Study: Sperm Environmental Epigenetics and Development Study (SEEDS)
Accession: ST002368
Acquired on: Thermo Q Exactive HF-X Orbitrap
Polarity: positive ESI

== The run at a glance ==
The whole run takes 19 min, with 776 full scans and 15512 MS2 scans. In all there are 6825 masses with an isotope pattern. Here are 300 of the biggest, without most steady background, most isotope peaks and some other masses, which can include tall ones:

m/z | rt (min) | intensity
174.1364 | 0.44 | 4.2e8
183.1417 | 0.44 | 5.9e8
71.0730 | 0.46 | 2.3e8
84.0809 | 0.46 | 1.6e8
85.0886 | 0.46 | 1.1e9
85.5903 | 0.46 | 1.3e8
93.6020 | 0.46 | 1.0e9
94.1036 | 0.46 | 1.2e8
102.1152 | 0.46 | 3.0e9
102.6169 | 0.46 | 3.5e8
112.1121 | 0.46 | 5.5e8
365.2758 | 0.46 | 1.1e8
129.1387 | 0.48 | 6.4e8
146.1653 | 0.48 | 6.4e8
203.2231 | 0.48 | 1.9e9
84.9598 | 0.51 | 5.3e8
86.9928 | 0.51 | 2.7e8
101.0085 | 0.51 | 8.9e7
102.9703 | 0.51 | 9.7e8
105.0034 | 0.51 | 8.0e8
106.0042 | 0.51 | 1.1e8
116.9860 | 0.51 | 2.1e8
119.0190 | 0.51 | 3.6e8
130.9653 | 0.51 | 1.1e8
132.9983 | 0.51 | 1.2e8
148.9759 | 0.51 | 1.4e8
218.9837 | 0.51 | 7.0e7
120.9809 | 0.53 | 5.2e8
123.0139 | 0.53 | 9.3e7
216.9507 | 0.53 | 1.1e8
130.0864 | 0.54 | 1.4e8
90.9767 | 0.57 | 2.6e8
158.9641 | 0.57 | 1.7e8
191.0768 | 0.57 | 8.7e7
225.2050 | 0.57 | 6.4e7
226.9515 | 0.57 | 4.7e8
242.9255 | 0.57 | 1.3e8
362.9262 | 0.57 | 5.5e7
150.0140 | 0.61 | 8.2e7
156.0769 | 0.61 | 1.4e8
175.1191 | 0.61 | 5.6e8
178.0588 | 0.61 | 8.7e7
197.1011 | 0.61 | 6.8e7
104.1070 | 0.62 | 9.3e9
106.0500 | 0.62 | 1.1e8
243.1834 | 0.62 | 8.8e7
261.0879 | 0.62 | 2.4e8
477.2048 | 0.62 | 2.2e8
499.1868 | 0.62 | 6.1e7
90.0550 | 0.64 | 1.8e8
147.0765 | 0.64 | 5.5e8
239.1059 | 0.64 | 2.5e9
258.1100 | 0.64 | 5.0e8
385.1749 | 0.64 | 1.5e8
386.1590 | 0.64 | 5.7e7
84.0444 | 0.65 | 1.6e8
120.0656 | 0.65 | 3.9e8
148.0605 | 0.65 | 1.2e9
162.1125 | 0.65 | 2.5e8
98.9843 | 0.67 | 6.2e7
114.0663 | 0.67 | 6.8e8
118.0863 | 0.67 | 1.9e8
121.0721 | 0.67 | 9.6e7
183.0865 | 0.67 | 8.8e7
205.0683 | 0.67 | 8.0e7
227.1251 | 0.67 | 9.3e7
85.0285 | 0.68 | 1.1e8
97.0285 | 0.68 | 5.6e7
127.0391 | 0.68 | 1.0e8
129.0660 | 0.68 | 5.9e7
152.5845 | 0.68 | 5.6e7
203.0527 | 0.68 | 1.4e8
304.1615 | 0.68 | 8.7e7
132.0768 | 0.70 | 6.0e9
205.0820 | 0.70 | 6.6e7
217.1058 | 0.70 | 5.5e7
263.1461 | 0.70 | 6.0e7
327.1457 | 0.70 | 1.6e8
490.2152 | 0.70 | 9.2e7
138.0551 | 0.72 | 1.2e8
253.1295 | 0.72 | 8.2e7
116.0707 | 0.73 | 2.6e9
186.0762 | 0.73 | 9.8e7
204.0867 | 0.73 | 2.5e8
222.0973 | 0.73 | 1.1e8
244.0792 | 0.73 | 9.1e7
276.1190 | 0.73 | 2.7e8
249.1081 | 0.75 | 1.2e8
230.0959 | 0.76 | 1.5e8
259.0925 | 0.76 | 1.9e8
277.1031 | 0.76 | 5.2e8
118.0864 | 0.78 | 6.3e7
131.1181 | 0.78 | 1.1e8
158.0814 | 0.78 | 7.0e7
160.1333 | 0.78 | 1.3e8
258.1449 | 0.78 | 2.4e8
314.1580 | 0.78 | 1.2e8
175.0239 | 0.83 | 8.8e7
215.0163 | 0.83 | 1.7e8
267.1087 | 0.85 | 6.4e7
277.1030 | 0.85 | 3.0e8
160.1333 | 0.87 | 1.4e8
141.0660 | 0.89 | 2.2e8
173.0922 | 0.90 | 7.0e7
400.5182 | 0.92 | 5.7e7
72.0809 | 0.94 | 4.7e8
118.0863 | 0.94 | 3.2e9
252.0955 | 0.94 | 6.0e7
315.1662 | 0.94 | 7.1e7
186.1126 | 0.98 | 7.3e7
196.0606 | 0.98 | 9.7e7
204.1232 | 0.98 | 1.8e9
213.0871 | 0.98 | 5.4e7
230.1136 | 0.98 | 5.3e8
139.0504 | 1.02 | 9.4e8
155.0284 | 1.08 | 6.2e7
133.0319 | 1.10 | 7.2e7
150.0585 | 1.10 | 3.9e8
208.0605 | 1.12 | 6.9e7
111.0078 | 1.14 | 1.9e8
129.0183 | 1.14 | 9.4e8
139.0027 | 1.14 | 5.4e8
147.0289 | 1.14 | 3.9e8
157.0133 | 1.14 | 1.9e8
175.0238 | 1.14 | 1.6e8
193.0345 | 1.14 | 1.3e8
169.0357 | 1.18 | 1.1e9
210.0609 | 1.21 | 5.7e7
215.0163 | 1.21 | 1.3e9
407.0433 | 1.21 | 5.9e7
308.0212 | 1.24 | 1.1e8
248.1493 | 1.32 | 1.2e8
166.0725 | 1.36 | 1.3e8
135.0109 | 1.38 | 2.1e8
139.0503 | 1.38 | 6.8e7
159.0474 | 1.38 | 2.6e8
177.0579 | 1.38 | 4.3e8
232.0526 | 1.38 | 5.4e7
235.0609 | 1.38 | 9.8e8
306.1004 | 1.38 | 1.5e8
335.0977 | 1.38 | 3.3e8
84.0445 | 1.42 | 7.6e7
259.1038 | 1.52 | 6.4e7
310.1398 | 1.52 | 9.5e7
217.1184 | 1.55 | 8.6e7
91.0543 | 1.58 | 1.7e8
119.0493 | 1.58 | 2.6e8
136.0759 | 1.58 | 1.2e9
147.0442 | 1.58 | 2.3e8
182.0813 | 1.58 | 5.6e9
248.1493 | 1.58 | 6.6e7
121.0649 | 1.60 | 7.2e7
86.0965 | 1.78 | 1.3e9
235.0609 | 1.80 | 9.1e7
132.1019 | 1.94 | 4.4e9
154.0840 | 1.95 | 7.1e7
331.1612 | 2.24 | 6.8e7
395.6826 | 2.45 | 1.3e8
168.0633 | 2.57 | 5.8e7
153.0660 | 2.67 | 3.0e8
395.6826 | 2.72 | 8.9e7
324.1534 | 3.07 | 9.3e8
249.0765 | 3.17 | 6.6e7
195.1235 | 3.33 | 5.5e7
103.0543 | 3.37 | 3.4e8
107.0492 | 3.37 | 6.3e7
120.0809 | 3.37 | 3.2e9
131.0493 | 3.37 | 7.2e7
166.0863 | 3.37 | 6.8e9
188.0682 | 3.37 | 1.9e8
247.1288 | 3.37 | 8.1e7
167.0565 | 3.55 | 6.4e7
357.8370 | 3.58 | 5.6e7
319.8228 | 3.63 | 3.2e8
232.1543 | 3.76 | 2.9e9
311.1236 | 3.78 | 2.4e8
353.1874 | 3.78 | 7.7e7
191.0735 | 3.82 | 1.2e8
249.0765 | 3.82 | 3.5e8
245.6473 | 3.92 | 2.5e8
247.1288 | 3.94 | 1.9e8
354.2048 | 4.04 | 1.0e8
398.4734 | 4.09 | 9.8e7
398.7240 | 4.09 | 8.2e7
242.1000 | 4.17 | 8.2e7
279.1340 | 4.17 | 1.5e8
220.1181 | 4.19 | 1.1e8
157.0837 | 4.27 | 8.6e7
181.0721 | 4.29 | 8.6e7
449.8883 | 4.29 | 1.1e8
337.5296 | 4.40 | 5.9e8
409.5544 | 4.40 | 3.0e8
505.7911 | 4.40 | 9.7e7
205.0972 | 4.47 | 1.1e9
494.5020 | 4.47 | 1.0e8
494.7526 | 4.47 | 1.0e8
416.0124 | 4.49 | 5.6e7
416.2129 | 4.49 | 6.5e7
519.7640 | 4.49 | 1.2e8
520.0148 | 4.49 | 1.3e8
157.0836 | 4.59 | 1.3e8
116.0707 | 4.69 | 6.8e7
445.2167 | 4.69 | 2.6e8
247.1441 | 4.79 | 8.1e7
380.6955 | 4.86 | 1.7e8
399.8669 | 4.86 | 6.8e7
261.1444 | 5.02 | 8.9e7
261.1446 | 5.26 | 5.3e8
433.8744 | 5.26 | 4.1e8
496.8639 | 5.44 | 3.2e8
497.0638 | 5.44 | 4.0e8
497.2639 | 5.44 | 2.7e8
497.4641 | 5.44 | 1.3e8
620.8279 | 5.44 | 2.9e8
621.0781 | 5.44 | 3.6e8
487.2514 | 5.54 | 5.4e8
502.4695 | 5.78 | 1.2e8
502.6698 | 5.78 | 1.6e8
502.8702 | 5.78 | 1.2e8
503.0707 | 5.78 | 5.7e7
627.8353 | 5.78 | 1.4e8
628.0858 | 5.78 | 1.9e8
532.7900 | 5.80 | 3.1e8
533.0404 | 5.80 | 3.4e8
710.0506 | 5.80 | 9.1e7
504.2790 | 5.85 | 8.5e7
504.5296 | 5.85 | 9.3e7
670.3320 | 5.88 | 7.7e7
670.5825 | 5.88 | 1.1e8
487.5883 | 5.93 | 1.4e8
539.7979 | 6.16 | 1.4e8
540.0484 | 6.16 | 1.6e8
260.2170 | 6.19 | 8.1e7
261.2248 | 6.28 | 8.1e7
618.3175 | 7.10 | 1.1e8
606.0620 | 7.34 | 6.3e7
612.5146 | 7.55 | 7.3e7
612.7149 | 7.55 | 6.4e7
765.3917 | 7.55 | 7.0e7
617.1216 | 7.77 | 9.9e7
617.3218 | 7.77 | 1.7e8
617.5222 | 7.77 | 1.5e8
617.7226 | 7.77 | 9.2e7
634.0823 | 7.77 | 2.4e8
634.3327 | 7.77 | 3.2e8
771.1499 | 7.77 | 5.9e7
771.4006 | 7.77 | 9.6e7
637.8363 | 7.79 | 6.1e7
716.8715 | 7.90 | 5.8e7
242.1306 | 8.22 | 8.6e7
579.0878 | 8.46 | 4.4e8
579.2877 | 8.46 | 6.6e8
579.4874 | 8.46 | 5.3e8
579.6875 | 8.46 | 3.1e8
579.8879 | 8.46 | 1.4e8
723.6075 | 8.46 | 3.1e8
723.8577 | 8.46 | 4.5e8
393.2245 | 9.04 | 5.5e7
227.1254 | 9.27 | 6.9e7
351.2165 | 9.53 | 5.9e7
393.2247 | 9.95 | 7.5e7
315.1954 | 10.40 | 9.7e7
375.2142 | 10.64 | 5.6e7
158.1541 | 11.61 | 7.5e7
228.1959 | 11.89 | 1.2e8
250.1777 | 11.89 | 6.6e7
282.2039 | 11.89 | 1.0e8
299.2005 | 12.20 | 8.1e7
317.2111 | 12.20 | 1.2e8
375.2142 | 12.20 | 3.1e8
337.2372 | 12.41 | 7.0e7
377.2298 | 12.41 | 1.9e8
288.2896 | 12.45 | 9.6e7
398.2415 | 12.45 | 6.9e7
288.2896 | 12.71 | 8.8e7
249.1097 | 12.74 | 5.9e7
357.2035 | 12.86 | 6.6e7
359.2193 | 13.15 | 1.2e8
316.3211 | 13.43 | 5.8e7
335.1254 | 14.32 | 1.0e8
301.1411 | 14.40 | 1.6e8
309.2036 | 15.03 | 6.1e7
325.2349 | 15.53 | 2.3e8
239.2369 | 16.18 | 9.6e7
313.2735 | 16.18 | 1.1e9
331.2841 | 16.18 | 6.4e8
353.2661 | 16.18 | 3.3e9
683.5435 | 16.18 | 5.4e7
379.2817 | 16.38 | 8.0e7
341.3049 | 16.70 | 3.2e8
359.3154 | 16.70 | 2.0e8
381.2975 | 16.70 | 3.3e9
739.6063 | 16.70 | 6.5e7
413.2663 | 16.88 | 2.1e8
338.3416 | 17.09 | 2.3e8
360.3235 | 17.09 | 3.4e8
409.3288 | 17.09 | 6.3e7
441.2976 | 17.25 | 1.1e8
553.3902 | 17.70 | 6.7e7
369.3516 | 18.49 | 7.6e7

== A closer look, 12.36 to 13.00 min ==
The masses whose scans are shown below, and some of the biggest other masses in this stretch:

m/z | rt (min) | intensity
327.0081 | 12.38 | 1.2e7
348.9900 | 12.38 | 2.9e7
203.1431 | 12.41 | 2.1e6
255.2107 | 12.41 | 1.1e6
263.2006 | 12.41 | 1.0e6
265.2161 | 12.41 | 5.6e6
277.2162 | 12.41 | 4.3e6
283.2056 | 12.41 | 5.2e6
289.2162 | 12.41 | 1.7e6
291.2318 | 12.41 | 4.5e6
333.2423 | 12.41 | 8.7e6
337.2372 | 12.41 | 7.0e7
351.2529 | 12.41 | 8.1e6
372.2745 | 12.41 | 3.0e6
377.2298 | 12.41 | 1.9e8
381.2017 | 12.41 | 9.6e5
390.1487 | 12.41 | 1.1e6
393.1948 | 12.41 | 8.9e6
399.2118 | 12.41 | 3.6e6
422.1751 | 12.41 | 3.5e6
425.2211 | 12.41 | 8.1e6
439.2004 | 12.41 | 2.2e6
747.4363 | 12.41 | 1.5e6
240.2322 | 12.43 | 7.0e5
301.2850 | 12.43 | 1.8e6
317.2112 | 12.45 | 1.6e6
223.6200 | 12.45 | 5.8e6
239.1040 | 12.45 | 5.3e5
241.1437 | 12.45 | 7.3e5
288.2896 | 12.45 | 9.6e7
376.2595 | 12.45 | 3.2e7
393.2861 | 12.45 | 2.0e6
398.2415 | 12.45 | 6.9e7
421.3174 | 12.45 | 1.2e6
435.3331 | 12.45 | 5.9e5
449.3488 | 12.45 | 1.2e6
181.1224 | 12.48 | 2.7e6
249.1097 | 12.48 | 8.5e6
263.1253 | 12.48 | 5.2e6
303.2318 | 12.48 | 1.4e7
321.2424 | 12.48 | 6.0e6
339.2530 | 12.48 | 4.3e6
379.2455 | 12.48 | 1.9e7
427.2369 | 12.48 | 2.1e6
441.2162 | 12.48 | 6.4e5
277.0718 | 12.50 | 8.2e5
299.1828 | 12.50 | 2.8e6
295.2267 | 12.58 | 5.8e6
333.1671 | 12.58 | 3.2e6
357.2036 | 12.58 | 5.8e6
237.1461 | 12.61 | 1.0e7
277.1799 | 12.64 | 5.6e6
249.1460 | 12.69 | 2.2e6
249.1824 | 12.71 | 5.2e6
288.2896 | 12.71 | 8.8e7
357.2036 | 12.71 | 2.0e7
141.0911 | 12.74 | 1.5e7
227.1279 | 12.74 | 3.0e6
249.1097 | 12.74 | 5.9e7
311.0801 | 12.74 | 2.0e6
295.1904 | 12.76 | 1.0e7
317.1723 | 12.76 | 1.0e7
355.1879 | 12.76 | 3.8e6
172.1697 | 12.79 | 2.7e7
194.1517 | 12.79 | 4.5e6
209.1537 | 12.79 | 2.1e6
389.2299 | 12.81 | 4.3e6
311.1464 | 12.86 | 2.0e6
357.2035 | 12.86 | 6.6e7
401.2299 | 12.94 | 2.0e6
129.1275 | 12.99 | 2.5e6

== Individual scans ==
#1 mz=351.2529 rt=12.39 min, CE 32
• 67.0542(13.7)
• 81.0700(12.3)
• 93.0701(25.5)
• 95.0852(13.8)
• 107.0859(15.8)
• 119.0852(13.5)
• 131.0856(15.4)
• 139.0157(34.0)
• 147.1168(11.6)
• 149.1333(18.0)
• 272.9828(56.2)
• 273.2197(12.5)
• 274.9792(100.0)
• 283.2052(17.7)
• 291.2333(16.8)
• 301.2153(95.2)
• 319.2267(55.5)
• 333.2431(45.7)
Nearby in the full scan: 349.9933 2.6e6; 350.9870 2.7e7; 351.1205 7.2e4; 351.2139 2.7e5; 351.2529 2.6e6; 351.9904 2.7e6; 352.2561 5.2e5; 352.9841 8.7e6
Tentative composition C21H35O4+. The spectrum may be mixed.

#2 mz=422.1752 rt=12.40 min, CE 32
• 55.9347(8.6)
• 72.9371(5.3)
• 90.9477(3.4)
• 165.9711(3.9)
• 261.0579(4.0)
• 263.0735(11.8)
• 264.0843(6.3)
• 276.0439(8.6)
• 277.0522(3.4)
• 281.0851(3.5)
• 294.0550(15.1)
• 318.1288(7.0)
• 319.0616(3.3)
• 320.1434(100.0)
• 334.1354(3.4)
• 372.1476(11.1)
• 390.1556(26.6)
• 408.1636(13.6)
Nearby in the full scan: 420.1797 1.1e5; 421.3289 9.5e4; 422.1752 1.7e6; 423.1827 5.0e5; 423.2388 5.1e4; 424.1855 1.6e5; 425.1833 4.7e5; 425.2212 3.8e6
Reads as iron adduct ion (FeC16H35N4O3Cl+). Confidence 0.69.

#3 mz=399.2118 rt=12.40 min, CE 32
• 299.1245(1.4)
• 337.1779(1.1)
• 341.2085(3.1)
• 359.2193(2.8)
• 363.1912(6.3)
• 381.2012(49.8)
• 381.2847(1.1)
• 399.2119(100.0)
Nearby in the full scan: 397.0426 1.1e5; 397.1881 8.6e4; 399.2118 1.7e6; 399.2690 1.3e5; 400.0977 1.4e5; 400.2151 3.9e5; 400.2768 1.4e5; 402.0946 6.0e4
Neutral losses: H2O to 381.2012, 2 H2O to 363.1912. Formula: undetermined. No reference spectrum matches.

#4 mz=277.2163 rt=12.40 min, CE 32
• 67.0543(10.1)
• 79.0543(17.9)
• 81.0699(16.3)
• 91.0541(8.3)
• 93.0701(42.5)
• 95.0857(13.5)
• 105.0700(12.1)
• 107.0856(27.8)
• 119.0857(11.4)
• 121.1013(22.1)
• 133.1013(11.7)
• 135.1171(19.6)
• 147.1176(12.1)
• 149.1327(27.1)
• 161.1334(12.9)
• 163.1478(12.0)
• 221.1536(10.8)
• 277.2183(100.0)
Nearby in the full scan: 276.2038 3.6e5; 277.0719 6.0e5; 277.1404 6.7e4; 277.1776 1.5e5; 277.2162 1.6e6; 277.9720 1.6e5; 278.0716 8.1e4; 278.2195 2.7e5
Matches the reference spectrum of FA 18:3;O: C18H30O3, ion [M+H-H2O]+. Class: fatty acid.
Peaks: 67.0543 = C5H7+ | 79.0543 = C6H7+ | 81.0699 = C6H9+ | 91.0541 = C7H7+ | 93.0701 = C7H9+ | 95.0857 = C7H11+ | 105.0700 = C8H9+ | 107.0856 = C8H11+ | 119.0857 = C9H11+ | 121.1013 = C9H13+ | 133.1013 = C10H13+ | 135.1171 = C10H15+ | 147.1176 = C11H15+ | 149.1327 = C11H17+ | 161.1334 = C12H17+ | 163.1478 = C12H19+ | 221.1536 = C14H21O2+ loss of C4H8 | 277.2183 = precursor

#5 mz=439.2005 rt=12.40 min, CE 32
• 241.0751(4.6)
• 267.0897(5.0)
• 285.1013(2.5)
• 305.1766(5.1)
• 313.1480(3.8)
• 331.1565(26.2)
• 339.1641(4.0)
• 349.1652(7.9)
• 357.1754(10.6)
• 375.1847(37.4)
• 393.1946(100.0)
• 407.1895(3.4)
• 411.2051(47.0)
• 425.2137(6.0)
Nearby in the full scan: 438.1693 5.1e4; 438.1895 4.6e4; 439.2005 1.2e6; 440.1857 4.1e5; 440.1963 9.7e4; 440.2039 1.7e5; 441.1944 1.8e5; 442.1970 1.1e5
Neutral losses: CO to 411.2051, CH2O2 to 393.1946, CH2O2 + H2O to 375.1847. Formula: undetermined. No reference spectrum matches.

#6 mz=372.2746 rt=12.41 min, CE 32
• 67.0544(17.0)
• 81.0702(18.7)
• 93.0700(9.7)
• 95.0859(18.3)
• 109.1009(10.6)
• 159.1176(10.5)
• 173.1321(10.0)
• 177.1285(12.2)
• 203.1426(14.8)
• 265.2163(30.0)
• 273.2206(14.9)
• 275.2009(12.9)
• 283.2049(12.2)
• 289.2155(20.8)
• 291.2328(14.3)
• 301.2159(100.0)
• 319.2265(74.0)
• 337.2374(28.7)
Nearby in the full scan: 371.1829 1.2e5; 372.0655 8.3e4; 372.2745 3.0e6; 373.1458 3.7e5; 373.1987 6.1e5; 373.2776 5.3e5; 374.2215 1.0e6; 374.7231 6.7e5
C20H38NO5+; most likely C20H34O5 as [M+NH4]+. No structure assigned. Confidence 0.99. Likely class: Fatty Acyls.
Peaks: 67.0544 = C5H7+ | 81.0702 = C6H9+ | 93.0700 = C7H9+ | 95.0859 = C7H11+ | 109.1009 = C8H13+ | 159.1176 = C12H15+ | 173.1321 = C13H17+ | 177.1285 = C12H17O+ | 203.1426 = C14H19O+ | 265.2163 = C17H29O2+ | 275.2009 = C18H27O2+ | 291.2328 = C19H31O2+ | 301.2159 = C20H29O2+ | 319.2265 = C20H31O3+ loss of 2 H2O + NH3 | 337.2374 = C20H33O4+ loss of H2O + NH3

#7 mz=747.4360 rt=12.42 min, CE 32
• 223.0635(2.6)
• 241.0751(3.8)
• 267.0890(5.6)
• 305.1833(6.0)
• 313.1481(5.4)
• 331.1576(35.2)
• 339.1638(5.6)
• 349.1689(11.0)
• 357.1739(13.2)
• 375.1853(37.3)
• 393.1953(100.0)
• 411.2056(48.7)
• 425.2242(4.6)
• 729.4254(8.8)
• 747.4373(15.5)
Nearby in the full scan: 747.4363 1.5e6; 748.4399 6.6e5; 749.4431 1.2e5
Formula only (level 4): C37H56F2N8O6, [M+H]+.
Peaks: 267.0890 = C11H12FN4O3+ | 313.1481 = C14H19F2N4O2+ | 339.1638 = C16H21F2N4O2+ | 357.1739 = C16H23F2N4O3+ | 729.4254 = C37H55F2N8O5+ loss of H2O | 747.4373 = precursor

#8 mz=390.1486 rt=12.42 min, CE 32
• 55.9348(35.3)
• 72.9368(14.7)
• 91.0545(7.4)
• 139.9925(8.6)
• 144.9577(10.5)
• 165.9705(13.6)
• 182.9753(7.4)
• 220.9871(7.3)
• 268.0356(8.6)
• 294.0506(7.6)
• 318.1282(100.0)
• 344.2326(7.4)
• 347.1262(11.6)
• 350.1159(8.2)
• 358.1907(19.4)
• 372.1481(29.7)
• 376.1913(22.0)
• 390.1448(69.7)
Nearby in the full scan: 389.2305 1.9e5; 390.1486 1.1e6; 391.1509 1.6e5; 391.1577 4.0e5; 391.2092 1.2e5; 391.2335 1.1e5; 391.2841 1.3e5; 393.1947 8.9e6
Fragments with one fitting formula: 91.0545 C7H7+. Formula: undetermined. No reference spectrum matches.

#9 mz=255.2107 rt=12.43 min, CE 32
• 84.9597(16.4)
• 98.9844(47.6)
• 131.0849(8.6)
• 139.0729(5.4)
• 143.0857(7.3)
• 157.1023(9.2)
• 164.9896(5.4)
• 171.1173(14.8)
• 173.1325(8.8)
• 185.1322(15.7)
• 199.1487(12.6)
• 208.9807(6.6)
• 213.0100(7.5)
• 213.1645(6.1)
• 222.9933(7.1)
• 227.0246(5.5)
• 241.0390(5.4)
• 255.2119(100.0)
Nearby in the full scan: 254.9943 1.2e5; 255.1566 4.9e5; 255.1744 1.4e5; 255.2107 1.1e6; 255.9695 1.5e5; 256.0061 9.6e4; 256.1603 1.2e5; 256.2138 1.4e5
Composition C19H27+; not identified further. This scan alone may not settle the call.

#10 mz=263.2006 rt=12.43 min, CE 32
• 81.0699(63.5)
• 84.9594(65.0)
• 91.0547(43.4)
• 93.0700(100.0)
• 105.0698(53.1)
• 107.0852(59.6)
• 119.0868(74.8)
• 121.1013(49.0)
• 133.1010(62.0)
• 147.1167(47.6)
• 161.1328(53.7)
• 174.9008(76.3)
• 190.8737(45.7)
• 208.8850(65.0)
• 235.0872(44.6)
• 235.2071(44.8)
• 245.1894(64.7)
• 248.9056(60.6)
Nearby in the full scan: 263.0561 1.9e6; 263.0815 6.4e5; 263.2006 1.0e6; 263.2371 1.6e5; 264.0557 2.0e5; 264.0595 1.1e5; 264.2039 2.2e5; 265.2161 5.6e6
Composition C17H27O2+; not identified further. Confidence 1.00.
Peaks: 81.0699 = C6H9+ | 91.0547 = C7H7+ | 93.0700 = C7H9+ | 105.0698 = C8H9+ | 107.0852 = C8H11+ | 121.1013 = C9H13+ | 133.1010 = C10H13+ | 147.1167 = C11H15+ | 161.1328 = C12H17+ | 245.1894 = C17H25O+ loss of H2O

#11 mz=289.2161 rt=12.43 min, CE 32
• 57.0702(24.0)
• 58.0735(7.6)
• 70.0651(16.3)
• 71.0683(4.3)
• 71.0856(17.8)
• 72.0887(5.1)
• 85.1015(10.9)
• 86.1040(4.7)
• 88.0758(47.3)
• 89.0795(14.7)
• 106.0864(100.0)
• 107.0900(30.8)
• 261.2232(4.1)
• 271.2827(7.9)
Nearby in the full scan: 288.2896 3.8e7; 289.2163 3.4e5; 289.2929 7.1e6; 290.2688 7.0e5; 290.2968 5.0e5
Fragments with one fitting formula: 88.0758 C4H10NO+, 85.1015 C6H13+, 71.0856 C5H11+, 70.0651 C4H8N+, 57.0702 C4H9+. Commonly read as 70.0651 (proline immonium), though other structures fit. Formula: undetermined. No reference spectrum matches. The spectrum may be mixed.

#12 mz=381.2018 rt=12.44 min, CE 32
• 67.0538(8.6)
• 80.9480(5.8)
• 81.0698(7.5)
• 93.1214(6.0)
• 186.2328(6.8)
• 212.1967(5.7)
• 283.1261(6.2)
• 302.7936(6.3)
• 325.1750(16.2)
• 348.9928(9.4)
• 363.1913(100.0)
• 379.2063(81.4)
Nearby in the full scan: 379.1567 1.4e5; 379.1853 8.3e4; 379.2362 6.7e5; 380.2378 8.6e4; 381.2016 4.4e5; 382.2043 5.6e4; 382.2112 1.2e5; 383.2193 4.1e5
Neutral losses: H2O to 363.1913. Fragments with one fitting formula: 81.0698 C6H9+, 67.0538 C5H7+. Formula: undetermined. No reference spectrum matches.

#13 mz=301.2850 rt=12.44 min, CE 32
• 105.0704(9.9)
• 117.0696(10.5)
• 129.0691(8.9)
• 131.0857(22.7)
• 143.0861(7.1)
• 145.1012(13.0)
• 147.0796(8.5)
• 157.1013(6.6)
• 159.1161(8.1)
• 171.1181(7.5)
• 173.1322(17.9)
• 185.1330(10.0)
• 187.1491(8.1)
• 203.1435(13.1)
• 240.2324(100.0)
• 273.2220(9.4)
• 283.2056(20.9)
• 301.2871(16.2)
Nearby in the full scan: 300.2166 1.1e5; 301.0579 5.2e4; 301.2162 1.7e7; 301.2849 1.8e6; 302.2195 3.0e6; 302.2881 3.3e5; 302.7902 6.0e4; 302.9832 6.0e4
Tentative composition C17H37N2O2+. Confidence 0.53. The spectrum may be mixed.
Peaks: 105.0704 = C8H9+ | 117.0696 = C9H9+ | 131.0857 = C10H11+ | 145.1012 = C11H13+ | 159.1161 = C12H15+ | 240.2324 = C15H30NO+ loss of C2H7NO | 301.2871 = precursor
Candidates for C17H36N2O2 [M+H]+, with the chance of each: lauramidopropyl dimethylamine oxide, CCCCCCCCCCCC(=O)NCCC[N+](C)(C)[O-]: 0.40 | not listed: 0.60

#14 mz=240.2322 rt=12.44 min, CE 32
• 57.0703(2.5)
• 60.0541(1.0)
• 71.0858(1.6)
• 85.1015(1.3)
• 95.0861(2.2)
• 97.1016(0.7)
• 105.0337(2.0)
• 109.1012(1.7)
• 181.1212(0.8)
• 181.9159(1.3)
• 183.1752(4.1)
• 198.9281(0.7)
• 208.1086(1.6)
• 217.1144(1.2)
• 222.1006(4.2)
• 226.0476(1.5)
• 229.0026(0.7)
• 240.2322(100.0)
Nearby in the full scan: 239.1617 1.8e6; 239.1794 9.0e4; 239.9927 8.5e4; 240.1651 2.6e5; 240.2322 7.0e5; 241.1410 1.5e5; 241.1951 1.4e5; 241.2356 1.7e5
Composition C15H30NO+; not identified further.

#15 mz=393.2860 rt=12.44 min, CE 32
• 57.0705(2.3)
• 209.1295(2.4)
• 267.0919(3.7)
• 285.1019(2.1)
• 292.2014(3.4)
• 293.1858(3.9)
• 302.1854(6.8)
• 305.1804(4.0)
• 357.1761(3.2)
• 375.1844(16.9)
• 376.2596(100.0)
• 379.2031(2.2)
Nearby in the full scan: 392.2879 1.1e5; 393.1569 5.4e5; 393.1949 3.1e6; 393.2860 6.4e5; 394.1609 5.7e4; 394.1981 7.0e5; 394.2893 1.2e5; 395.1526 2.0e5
[M+NH4]+ of C21H33N3O3; best candidate, uncertain: CC(C)(C)C(=O)Nc1cc(NC(=O)C(C)(C)C)cc(NC(=O)C(C)(C)C)c1. Confidence 0.61. Likely class: Benzene and substituted derivatives. This scan alone may not settle the call. The spectrum may be mixed.
Peaks: 376.2596 = C21H34N3O3+ loss of NH3
Candidates for C21H33N3O3 [M+NH4]+, with the chance of each: CC(C)(C)C(=O)Nc1cc(NC(=O)C(C)(C)C)cc(NC(=O)C(C)(C)C)c1: 0.61 | N-[3,5-bis(2-methylbutanoylamino)phenyl]-2-methylbutanamide, CCC(C)C(=O)Nc1cc(NC(=O)C(C)CC)cc(NC(=O)C(C)CC)c1: 0.04 | not listed: 0.35

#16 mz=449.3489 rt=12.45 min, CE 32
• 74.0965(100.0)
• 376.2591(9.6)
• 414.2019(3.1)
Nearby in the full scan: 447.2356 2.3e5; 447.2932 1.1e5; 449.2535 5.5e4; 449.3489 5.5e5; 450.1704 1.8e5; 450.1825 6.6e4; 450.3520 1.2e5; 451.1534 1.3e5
Tentative formulas, best first: C25H45N4O3+, score 0.75. If right, neutral C25H44N4O3, [M+H]+. Under C25H45N4O3+: assigned ions: 376.2591 C21H34N3O3+, 74.0965 C4H12N+. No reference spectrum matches.

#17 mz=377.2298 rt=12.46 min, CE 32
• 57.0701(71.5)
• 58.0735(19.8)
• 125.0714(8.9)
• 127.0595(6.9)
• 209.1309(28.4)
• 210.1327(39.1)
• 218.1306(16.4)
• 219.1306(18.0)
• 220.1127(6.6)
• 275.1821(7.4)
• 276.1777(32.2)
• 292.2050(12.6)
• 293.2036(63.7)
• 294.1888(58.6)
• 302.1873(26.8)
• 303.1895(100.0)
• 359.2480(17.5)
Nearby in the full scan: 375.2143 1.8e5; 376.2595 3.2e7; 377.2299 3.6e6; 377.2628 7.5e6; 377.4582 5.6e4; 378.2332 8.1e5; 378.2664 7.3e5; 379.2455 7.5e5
Appears at about the same time as scan 6, and together they fit one molecule, C20H34O5, as [M+NH4]+ there and [M+Na]+ here. The ion is then C20H34NaO5+.

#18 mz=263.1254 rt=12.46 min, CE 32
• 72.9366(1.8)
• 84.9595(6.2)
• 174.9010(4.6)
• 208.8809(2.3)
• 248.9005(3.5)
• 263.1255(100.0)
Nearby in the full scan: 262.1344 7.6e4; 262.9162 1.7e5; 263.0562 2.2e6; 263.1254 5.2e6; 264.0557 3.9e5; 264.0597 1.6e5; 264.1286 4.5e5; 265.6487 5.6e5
Reads as inorganic or metal-containing ion. Confidence 0.80.

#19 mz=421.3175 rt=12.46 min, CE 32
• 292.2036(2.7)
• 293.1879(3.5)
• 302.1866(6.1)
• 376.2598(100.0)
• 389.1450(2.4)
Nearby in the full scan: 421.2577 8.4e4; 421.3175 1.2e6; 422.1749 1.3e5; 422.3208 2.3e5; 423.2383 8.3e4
Neutral losses: C2H7N to 376.2598. Tentative formulas, best first: C23H41N4O3+, score 0.25. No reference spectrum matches.

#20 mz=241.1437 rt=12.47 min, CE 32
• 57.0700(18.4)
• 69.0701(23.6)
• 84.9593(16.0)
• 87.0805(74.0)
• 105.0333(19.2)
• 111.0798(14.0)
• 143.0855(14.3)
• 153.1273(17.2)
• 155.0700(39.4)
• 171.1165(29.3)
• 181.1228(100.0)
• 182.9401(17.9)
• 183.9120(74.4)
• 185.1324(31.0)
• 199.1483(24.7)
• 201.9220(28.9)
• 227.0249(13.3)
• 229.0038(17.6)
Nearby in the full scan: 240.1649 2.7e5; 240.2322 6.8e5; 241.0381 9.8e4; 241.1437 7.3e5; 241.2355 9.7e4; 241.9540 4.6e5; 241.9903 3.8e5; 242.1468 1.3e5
Tentative composition C13H21O4+. This spectrum alone may not be enough to confirm it. Confidence 0.68.
Peaks: 57.0700 = C4H9+ | 69.0701 = C5H9+ | 87.0805 = C5H11O+ | 105.0333 = C7H5O+ | 111.0798 = C7H11O+ | 143.0855 = C11H11+ | 153.1273 = C10H17O+ loss of C3H4O3 | 155.0700 = C8H11O3+ loss of C5H10O | 181.1228 = C11H17O2+ loss of C2H4O2

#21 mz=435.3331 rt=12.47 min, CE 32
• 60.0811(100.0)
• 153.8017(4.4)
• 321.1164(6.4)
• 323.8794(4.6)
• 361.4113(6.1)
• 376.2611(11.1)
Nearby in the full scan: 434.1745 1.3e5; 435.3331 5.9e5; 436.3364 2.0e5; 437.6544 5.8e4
Tentative formulas, best first: C24H43N4O3+, score 0.58. If right, neutral C24H42N4O3, [M+H]+. Under C24H43N4O3+: assigned ions: 376.2611 C21H34N3O3+, 60.0811 C3H10N+. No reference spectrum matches.

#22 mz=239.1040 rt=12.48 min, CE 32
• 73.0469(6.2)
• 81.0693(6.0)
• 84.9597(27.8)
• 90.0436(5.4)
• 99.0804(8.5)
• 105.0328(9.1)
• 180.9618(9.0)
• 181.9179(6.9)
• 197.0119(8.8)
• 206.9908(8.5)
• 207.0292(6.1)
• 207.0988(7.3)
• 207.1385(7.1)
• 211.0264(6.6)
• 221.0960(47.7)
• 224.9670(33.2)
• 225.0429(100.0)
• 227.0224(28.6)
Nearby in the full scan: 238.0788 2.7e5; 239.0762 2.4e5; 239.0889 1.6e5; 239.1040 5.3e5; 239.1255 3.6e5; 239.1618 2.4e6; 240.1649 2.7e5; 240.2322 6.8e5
Fragments with one fitting formula: 99.0804 C6H11O+. Formula: undetermined. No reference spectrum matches. The spectrum may be mixed.

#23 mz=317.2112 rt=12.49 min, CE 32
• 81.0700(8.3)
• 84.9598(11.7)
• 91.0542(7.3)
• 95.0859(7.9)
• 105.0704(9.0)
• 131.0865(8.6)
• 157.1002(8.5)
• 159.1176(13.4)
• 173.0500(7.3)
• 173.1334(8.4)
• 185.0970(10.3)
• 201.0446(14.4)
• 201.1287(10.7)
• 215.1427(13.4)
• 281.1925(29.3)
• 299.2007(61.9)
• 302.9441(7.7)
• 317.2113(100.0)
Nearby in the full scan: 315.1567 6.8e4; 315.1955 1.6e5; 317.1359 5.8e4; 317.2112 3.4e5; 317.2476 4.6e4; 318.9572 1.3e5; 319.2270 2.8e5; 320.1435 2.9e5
Composition C20H29O3+; not identified further. Confidence 0.99.
Peaks: 81.0700 = C6H9+ | 91.0542 = C7H7+ | 95.0859 = C7H11+ | 105.0704 = C8H9+ | 131.0865 = C10H11+ | 159.1176 = C12H15+ | 173.1334 = C13H17+ | 185.0970 = C13H13O+ | 215.1427 = C15H19O+ | 299.2007 = C20H27O2+ loss of H2O | 317.2113 = precursor

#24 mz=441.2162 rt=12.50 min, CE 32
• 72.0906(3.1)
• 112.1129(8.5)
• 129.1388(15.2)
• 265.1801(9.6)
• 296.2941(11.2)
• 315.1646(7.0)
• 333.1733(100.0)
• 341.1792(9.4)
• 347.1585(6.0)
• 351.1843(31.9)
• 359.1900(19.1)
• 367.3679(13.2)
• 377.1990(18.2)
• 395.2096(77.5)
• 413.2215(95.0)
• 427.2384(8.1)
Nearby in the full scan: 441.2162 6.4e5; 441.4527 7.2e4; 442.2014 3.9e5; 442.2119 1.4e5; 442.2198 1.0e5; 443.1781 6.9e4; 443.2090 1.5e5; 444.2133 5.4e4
Neutral losses: CO to 413.2215. Fragments with one fitting formula: 129.1388 C7H17N2+. Formula: undetermined. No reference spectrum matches.

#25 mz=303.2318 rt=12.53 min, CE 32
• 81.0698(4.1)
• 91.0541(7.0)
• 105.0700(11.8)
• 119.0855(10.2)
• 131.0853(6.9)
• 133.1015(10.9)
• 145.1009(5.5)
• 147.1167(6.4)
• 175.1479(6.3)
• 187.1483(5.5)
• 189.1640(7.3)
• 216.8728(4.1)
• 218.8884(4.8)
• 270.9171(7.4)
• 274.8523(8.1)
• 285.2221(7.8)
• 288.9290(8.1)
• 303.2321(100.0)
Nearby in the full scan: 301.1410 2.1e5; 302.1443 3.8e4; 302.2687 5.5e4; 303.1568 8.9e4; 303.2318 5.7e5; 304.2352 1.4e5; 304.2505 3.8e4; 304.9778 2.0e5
Composition C20H31O2+; not identified further. Confidence 1.00.
Peaks: 81.0698 = C6H9+ | 91.0541 = C7H7+ | 105.0700 = C8H9+ | 119.0855 = C9H11+ | 131.0853 = C10H11+ | 133.1015 = C10H13+ | 145.1009 = C11H13+ | 147.1167 = C11H15+ | 175.1479 = C13H19+ | 187.1483 = C14H19+ | 189.1640 = C14H21+ | 285.2221 = C20H29O+ loss of H2O | 303.2321 = precursor

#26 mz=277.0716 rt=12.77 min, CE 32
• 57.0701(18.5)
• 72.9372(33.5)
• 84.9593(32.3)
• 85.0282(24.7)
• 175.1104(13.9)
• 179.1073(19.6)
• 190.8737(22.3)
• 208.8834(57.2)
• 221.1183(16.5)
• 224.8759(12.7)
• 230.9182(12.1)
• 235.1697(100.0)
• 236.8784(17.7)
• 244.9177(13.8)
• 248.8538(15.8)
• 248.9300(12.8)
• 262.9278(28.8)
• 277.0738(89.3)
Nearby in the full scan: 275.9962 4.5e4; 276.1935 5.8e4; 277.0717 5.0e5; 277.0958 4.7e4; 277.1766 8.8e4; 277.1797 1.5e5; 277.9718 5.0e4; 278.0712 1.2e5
Reads as inorganic or metal-containing ion. Confidence 0.80.

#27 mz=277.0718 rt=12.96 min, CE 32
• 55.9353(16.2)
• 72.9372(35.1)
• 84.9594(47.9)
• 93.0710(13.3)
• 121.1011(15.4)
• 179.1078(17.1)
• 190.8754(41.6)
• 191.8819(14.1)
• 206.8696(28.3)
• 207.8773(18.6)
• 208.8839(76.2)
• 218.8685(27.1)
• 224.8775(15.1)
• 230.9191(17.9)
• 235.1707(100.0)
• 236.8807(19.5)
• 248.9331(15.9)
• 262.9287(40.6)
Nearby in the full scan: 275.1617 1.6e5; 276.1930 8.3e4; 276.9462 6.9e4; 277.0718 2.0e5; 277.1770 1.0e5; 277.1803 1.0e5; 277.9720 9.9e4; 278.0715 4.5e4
Reads as inorganic or metal-containing ion. Confidence 0.80. The spectrum may be mixed.

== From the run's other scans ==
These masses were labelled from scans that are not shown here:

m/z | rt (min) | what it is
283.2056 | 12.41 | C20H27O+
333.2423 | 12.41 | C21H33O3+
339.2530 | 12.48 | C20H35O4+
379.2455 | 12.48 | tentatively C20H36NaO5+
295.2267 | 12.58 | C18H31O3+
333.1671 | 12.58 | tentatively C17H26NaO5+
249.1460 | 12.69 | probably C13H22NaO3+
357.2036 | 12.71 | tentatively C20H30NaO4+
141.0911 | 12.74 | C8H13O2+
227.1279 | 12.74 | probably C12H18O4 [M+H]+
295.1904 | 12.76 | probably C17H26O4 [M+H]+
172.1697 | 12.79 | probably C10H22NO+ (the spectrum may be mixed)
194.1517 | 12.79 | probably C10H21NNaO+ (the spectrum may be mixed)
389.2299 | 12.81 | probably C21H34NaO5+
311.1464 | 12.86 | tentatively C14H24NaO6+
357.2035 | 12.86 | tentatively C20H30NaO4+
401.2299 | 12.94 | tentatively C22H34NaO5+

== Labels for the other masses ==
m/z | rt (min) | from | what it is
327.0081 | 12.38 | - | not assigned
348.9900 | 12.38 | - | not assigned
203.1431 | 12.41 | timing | probably an in-source fragment of the molecule that gives 372.2745 (C20H34O5)
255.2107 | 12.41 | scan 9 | probably C19H27+
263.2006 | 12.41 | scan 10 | C17H27O2+
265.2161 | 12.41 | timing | probably an in-source fragment of the molecule that gives 372.2745 (C20H34O5)
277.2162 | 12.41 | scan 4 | putatively FA 18:3;O, C18H30O3 [M+H-H2O]+
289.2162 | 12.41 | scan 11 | not assigned
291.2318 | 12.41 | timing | probably an in-source fragment of the molecule that gives 372.2745 (C20H34O5)
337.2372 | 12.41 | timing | probably [M+H-H2O]+ of the molecule that gives 372.2745 (C20H34O5)
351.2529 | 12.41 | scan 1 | tentatively C21H35O4+ (the spectrum may be mixed)
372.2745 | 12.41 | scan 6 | probably C20H34O5 [M+NH4]+
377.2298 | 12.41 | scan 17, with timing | probably [M+Na]+ of the molecule that gives 372.2745 (C20H34O5)
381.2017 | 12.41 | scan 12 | not assigned
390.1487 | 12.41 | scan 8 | not assigned
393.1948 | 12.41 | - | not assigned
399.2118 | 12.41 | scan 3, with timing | probably [M+2Na-H]+ of the molecule that gives 372.2745 (C20H34O5)
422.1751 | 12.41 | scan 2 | probably an iron adduct ion
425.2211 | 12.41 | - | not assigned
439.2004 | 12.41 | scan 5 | not assigned
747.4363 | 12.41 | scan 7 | probably C37H56F2N8O6 [M+H]+
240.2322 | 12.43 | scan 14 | probably C15H30NO+
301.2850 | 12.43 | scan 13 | tentatively C17H37N2O2+ (the spectrum may be mixed)
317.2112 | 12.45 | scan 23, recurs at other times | C20H29O3+ (perhaps background, or a peak's tail)
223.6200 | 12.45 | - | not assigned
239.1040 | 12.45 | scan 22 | not assigned
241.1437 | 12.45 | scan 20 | tentatively C13H21O4+
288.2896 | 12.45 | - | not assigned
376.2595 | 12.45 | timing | probably [M+H]+ of the molecule that gives 393.2861 (C21H33N3O3), usually a lab contaminant
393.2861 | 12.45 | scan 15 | tentatively CC(C)(C)C(=O)Nc1cc(NC(=O)C(C)(C)C)cc(NC(=O)C(C)(C)C)c1, C21H33N3O3 [M+NH4]+ (the spectrum may be mixed), usually a lab contaminant
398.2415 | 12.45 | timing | probably [M+Na]+ of the molecule that gives 393.2861 (C21H33N3O3), usually a lab contaminant
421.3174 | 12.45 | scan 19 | not assigned
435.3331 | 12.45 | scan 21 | not assigned
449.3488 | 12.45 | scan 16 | not assigned
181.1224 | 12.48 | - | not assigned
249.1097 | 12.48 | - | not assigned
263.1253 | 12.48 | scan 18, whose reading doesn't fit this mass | not assigned
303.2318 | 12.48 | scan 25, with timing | probably [M+H-2H2O]+ of the molecule that gives 339.2530 (C20H34O4)
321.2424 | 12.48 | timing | probably [M+H-H2O]+ of the molecule that gives 339.2530 (C20H34O4)
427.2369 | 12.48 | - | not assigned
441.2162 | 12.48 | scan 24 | not assigned
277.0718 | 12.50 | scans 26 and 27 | probably an inorganic or metal-containing ion
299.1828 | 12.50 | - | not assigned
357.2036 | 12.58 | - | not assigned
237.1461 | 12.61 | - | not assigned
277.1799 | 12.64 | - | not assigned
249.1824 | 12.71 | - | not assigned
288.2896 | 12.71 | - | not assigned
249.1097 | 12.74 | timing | probably [M+Na]+ of the molecule that gives 227.1279 (C12H18O4)
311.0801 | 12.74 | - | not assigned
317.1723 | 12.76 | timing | probably [M+Na]+ of the molecule that gives 295.1904 (C17H26O4)
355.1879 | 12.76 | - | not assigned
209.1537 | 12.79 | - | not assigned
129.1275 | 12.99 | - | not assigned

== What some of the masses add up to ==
- At 12.41 min, 7 masses probably come from one molecule, C20H34O5: 372.2745 [M+NH4]+, 377.2298 [M+Na]+, 337.2372 [M+H-H2O]+, 399.2118 [M+2Na-H]+, 203.1431 fragment, 265.2161 fragment and 291.2318 fragment.
- At 12.45 min, 3 masses probably come from one molecule, tentatively CC(C)(C)C(=O)Nc1cc(NC(=O)C(C)(C)C)cc(NC(=O)C(C)(C)C)c1 (C21H33N3O3), usually a lab contaminant: 393.2861 [M+NH4]+, 376.2595 [M+H]+ and 398.2415 [M+Na]+.
- At 12.48 min, 3 masses probably come from one molecule, C20H34O4: 339.2530 [M+H]+, 321.2424 [M+H-H2O]+ and 303.2318 [M+H-2H2O]+.
- At 12.74 min, 2 masses probably come from one molecule, C12H18O4: 227.1279 [M+H]+ and 249.1097 [M+Na]+.
- At 12.76 min, 2 masses probably come from one molecule, C17H26O4: 295.1904 [M+H]+ and 317.1723 [M+Na]+.